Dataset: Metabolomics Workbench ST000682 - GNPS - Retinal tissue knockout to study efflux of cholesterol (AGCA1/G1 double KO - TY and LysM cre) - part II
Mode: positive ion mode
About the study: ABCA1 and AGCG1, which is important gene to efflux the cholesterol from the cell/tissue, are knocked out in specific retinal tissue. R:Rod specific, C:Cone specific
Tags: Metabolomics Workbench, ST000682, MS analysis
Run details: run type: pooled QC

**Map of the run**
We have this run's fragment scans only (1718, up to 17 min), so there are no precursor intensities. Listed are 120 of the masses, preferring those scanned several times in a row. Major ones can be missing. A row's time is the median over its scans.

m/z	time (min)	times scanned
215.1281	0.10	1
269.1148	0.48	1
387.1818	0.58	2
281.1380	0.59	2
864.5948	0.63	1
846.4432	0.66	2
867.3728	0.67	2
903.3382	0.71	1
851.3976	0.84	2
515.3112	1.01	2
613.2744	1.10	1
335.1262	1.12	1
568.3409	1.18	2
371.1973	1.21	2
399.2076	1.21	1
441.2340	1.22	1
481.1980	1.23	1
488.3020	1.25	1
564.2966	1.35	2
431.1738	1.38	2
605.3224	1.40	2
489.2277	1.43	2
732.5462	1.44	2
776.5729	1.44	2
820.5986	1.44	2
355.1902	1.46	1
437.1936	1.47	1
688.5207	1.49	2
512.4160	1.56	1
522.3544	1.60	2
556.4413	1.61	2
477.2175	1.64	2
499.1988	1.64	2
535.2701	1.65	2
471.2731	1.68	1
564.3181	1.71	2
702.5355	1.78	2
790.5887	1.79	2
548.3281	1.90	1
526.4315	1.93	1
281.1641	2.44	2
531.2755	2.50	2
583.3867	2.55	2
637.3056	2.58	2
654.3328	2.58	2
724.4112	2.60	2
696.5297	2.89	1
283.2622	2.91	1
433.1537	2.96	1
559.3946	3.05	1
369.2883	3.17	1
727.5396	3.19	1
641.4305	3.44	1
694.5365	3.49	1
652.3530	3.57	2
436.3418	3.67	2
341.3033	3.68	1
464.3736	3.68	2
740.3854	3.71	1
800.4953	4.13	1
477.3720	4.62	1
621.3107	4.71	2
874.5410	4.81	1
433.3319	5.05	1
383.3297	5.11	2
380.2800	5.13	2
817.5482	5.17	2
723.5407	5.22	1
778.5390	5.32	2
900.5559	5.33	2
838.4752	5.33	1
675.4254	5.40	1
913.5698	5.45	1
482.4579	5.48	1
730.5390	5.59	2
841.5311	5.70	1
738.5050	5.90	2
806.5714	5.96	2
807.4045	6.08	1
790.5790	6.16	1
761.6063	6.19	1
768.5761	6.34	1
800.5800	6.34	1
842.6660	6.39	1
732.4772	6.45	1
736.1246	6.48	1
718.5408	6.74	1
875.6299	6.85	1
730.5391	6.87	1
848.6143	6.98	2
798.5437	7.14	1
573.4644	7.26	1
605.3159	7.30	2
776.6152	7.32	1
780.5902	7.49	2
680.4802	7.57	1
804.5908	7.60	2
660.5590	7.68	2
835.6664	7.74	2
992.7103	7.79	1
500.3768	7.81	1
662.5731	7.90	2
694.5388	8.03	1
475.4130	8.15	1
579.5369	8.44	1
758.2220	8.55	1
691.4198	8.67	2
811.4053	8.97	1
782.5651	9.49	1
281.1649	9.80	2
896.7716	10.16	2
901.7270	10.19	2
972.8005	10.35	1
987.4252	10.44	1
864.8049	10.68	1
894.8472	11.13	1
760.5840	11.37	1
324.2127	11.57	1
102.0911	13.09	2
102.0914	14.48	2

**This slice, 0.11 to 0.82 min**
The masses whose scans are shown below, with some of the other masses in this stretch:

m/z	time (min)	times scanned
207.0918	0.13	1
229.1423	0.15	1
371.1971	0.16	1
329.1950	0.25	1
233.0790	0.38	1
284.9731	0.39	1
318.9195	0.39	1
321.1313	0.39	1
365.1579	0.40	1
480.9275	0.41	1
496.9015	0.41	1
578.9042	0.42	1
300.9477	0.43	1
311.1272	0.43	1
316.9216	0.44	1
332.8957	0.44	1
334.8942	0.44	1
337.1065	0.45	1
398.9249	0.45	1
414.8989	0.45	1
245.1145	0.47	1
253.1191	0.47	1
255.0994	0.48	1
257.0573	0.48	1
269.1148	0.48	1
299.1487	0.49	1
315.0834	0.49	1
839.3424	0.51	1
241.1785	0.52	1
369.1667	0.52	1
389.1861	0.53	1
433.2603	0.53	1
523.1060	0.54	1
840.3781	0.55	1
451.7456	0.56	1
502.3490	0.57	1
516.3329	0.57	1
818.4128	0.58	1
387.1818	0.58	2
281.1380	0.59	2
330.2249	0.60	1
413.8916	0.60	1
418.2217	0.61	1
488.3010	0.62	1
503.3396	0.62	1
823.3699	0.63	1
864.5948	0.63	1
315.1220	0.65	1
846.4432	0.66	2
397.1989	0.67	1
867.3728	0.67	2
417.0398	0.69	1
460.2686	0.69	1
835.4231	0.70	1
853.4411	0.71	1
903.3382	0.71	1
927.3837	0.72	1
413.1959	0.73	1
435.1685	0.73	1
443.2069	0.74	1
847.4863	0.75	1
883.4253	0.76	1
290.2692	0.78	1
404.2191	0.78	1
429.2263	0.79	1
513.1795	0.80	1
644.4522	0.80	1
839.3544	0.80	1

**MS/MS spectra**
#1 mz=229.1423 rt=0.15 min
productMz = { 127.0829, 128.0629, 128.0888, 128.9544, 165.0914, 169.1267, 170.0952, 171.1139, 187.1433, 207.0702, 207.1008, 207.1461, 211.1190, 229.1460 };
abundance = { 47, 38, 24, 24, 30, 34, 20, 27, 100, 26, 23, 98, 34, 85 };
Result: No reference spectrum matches. No confident formula.

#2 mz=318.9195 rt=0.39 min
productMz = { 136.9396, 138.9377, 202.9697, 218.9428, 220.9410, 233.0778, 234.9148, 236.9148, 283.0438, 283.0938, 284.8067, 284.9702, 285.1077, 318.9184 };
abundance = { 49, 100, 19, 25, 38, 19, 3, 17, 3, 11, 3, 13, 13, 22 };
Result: Likely inorganic or metal-containing ion. Confidence 0.80.

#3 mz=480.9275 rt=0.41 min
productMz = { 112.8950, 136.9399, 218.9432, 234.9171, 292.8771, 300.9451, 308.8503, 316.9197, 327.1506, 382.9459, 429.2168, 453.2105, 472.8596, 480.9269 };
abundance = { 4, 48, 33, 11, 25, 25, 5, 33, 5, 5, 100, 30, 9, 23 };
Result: Likely inorganic or metal-containing ion. Confidence 0.80.

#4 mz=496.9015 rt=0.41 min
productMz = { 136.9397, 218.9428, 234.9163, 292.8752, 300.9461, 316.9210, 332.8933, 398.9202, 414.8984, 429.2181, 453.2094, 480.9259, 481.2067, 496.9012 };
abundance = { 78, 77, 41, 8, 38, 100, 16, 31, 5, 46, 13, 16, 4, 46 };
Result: Likely inorganic or metal-containing ion. Confidence 0.80.

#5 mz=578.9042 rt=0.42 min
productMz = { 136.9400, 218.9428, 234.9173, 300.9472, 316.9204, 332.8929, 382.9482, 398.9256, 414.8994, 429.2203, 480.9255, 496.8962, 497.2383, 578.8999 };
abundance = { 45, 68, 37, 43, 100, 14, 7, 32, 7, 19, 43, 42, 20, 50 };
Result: Likely inorganic or metal-containing ion. Confidence 0.80.

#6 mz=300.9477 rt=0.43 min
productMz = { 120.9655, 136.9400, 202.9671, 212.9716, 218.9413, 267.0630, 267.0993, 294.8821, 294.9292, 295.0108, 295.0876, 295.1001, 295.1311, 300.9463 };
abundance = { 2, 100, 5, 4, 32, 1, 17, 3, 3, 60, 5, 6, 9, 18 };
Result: Likely inorganic or metal-containing ion. Confidence 0.80.

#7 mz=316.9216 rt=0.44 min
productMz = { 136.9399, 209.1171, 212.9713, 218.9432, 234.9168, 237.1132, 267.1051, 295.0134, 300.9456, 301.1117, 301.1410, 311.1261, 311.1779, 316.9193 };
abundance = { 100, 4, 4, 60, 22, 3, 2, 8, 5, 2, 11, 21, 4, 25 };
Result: Likely salt cluster ion: C4H9O8PNaK2+. Confidence 0.97.

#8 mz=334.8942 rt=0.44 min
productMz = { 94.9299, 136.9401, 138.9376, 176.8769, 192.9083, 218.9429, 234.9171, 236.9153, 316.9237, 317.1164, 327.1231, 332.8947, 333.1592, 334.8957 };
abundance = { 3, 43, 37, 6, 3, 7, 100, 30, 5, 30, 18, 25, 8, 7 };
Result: Likely inorganic or metal-containing ion. Confidence 0.80.

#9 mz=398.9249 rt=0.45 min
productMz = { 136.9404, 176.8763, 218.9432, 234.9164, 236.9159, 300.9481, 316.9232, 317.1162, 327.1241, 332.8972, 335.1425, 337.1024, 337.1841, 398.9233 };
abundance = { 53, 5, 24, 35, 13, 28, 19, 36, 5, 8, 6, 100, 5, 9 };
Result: Likely inorganic or metal-containing ion. Confidence 0.80.

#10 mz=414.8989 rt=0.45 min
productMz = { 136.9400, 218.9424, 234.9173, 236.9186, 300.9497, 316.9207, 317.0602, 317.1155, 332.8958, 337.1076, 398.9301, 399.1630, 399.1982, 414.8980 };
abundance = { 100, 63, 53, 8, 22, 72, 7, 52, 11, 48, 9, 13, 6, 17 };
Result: Likely inorganic or metal-containing ion. Confidence 0.80.

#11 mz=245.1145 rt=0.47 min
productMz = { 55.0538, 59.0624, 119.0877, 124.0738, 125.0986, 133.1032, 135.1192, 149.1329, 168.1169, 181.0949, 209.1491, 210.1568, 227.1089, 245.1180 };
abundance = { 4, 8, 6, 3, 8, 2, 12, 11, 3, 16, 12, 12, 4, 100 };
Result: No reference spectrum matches. No confident formula. Fragments with one fitting formula: 149.1329 C11H17+, 55.0538 C4H7+.

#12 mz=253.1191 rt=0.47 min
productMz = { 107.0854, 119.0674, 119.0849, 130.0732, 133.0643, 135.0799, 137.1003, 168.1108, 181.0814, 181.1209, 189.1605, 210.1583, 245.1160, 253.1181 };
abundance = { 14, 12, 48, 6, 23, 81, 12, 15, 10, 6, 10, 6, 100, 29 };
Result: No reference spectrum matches. No confident formula. Fragments with one fitting formula: 119.0849 C9H11+, 107.0854 C8H11+.

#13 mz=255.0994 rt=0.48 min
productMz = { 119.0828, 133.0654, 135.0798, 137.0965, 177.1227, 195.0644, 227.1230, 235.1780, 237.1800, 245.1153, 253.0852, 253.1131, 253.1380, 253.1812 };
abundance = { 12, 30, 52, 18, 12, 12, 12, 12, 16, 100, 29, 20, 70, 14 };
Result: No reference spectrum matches. No confident formula. Fragments with one fitting formula: 137.0965 C9H13O+.

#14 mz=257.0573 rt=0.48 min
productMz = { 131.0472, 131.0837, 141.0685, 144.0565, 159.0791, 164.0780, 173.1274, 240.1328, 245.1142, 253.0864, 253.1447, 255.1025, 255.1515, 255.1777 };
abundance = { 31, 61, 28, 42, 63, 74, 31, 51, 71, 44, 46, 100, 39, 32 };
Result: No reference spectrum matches. No confident formula. Mass differences fit H3PO4 to 159.0791.

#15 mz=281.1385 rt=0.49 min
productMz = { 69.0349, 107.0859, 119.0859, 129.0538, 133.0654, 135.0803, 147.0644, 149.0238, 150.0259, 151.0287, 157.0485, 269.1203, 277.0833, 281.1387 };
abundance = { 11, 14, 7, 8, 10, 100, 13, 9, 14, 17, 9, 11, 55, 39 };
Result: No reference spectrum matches. No confident formula. Mass differences fit C6H10O4 to 135.0803. Fragments with one fitting formula: 119.0859 C9H11+, 107.0859 C8H11+.

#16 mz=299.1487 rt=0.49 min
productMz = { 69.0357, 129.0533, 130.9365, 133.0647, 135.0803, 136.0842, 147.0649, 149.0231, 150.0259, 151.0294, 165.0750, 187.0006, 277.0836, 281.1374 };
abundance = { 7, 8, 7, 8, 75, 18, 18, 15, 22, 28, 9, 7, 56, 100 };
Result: Tentative composition C15H23O6+. Confidence 0.57.

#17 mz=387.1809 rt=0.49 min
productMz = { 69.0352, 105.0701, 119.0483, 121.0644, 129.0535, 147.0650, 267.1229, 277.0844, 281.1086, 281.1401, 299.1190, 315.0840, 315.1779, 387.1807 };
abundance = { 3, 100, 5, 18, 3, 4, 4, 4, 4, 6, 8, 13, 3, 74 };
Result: [M+H]+ of C22H26O6; best candidate, uncertain: Cc1ccc(C2OC3COC(c4ccc(C)cc4)OC3C(C(O)CO)O2)cc1. Confidence 0.59.
Chance of each structure for C22H26O6 [M+H]+:
Cc1ccc(C2OC3COC(c4ccc(C)cc4)OC3C(C(O)CO)O2)cc1 59%
Cc1ccc(COC2OC3COC(c4ccc(C)cc4)OC3C(O)C2O)cc1 5%
not listed 36%

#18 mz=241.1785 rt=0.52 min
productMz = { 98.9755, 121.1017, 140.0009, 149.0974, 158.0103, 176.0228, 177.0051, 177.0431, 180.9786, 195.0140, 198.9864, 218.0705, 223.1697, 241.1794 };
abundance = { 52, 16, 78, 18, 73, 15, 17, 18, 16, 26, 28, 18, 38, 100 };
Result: Tentative composition C14H25O3+. This spectrum alone may not be enough to confirm it. Some main peaks are unassigned, so the spectrum may be mixed.

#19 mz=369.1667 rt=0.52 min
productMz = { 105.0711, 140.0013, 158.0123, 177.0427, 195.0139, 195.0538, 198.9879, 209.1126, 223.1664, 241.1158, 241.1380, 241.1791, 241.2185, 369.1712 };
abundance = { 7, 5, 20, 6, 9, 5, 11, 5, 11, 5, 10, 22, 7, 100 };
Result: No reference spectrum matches. No confident formula.

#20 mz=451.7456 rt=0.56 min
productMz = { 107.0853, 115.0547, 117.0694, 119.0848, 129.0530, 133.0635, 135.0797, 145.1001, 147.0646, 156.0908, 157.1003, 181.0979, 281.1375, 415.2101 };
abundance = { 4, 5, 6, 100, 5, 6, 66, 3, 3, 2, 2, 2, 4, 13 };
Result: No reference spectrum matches. No confident formula. Fragments with one fitting formula: 119.0848 C9H11+, 117.0694 C9H9+.

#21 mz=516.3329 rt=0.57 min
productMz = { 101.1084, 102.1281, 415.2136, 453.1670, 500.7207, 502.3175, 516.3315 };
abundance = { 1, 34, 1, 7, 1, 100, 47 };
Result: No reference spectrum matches. Tentative formulas, best first: C30H46NO6+ 0.44. Fragments with one fitting formula: 102.1281 C6H16N+.

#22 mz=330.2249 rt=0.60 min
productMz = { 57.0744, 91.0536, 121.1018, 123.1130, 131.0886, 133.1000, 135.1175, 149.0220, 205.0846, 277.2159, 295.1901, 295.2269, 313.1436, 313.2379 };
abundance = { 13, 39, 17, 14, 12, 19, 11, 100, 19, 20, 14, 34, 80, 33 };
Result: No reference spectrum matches. No confident formula. Fragments with one fitting formula: 135.1175 C10H15+, 121.1018 C9H13+, 91.0536 C7H7+. Possible markers: 91.0536 (benzyl or tropylium).

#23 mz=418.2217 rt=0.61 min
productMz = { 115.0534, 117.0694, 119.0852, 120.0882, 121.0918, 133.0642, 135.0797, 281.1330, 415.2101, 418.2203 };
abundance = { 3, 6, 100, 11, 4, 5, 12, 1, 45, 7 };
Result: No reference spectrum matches. No confident formula. Fragments with one fitting formula: 119.0852 C9H11+, 117.0694 C9H9+.

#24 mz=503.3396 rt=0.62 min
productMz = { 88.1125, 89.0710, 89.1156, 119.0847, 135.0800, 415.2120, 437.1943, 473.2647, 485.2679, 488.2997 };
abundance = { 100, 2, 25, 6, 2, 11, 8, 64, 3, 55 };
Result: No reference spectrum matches. No confident formula. Fragments with one fitting formula: 119.0847 C9H11+, 88.1125 C5H14N+.

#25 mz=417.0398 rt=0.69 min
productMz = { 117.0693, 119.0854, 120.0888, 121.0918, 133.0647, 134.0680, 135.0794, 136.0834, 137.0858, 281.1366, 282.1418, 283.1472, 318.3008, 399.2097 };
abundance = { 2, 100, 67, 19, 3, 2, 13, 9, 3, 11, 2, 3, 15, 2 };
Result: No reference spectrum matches. Tentative formulas, best first: C18H13N2O8S+ 0.13. Fragments with one fitting formula: 119.0854 C9H11+.

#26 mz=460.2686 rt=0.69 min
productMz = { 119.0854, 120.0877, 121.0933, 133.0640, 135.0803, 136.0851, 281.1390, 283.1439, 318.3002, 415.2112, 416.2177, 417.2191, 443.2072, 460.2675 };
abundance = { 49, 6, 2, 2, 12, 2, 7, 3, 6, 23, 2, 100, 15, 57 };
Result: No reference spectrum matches. No confident formula. Mass differences fit C2H7N to 415.2112. Fragments with one fitting formula: 119.0854 C9H11+.

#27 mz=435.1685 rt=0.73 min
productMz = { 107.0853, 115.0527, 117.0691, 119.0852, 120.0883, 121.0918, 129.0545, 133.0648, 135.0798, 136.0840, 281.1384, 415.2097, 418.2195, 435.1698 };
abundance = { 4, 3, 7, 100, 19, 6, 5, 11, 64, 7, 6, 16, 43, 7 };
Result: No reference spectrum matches. No confident formula. Fragments with one fitting formula: 119.0852 C9H11+, 117.0691 C9H9+.

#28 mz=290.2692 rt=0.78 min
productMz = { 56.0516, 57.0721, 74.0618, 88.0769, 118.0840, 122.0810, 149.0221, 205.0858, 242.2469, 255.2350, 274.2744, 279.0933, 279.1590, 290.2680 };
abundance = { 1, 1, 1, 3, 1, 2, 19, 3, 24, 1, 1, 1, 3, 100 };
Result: Tentative composition C16H36NO3+. This spectrum alone may not be enough to confirm it.

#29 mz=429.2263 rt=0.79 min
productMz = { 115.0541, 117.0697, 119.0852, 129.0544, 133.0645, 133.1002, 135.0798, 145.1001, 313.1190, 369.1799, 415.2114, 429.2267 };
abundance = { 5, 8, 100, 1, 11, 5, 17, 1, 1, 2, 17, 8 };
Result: Tentative composition C25H33O6+. Confidence 0.71.
Chance of each structure for C25H32O6 [M+H]+:
Cc1ccc(C2OC3COC(c4ccc(C(C)C)cc4)OC3C(C(O)CO)O2)cc1C 9%
Cc1ccc(C2OCC3OC(c4ccc(C(C)C)cc4)OC(C(O)CO)C3O2)cc1C 5%
not listed 86%

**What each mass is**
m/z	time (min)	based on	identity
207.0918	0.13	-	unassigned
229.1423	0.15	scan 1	unassigned
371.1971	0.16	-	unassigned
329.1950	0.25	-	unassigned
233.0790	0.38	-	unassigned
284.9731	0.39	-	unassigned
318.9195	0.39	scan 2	probably an inorganic or metal-containing ion
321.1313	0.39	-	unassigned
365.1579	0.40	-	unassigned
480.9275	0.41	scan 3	probably an inorganic or metal-containing ion
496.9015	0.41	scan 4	probably an inorganic or metal-containing ion
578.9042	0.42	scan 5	probably an inorganic or metal-containing ion
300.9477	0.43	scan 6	probably an inorganic or metal-containing ion
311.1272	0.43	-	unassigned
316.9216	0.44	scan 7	probably a salt cluster ion
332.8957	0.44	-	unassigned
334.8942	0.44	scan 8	probably an inorganic or metal-containing ion
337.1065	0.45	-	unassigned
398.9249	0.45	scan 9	probably an inorganic or metal-containing ion
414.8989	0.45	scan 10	probably an inorganic or metal-containing ion
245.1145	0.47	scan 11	unassigned
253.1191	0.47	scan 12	unassigned
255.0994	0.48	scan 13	unassigned
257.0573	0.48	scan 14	unassigned
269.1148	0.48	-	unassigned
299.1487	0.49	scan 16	tentatively C15H23O6+
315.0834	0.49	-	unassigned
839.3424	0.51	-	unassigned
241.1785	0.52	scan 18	tentatively C14H25O3+ (the spectrum may be mixed)
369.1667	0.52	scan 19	unassigned
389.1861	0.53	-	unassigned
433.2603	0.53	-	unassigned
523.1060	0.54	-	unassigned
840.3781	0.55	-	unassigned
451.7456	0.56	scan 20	unassigned
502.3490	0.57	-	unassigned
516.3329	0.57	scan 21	unassigned
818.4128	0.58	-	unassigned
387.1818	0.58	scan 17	tentatively Cc1ccc(C2OC3COC(c4ccc(C)cc4)OC3C(C(O)CO)O2)cc1, C22H26O6 [M+H]+
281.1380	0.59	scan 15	unassigned
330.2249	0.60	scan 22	unassigned
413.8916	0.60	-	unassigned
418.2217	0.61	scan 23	unassigned
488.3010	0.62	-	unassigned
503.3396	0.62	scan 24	unassigned
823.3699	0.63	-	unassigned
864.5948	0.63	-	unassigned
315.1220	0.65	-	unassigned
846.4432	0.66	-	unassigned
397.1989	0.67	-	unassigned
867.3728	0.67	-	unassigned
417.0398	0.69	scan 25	unassigned
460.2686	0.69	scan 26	unassigned
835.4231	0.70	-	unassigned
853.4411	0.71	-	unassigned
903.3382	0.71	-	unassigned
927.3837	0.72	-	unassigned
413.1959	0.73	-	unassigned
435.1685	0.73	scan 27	unassigned
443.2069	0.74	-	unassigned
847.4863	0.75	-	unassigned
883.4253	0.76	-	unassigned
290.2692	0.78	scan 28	tentatively C16H36NO3+
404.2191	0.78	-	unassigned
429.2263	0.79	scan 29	tentatively C25H33O6+
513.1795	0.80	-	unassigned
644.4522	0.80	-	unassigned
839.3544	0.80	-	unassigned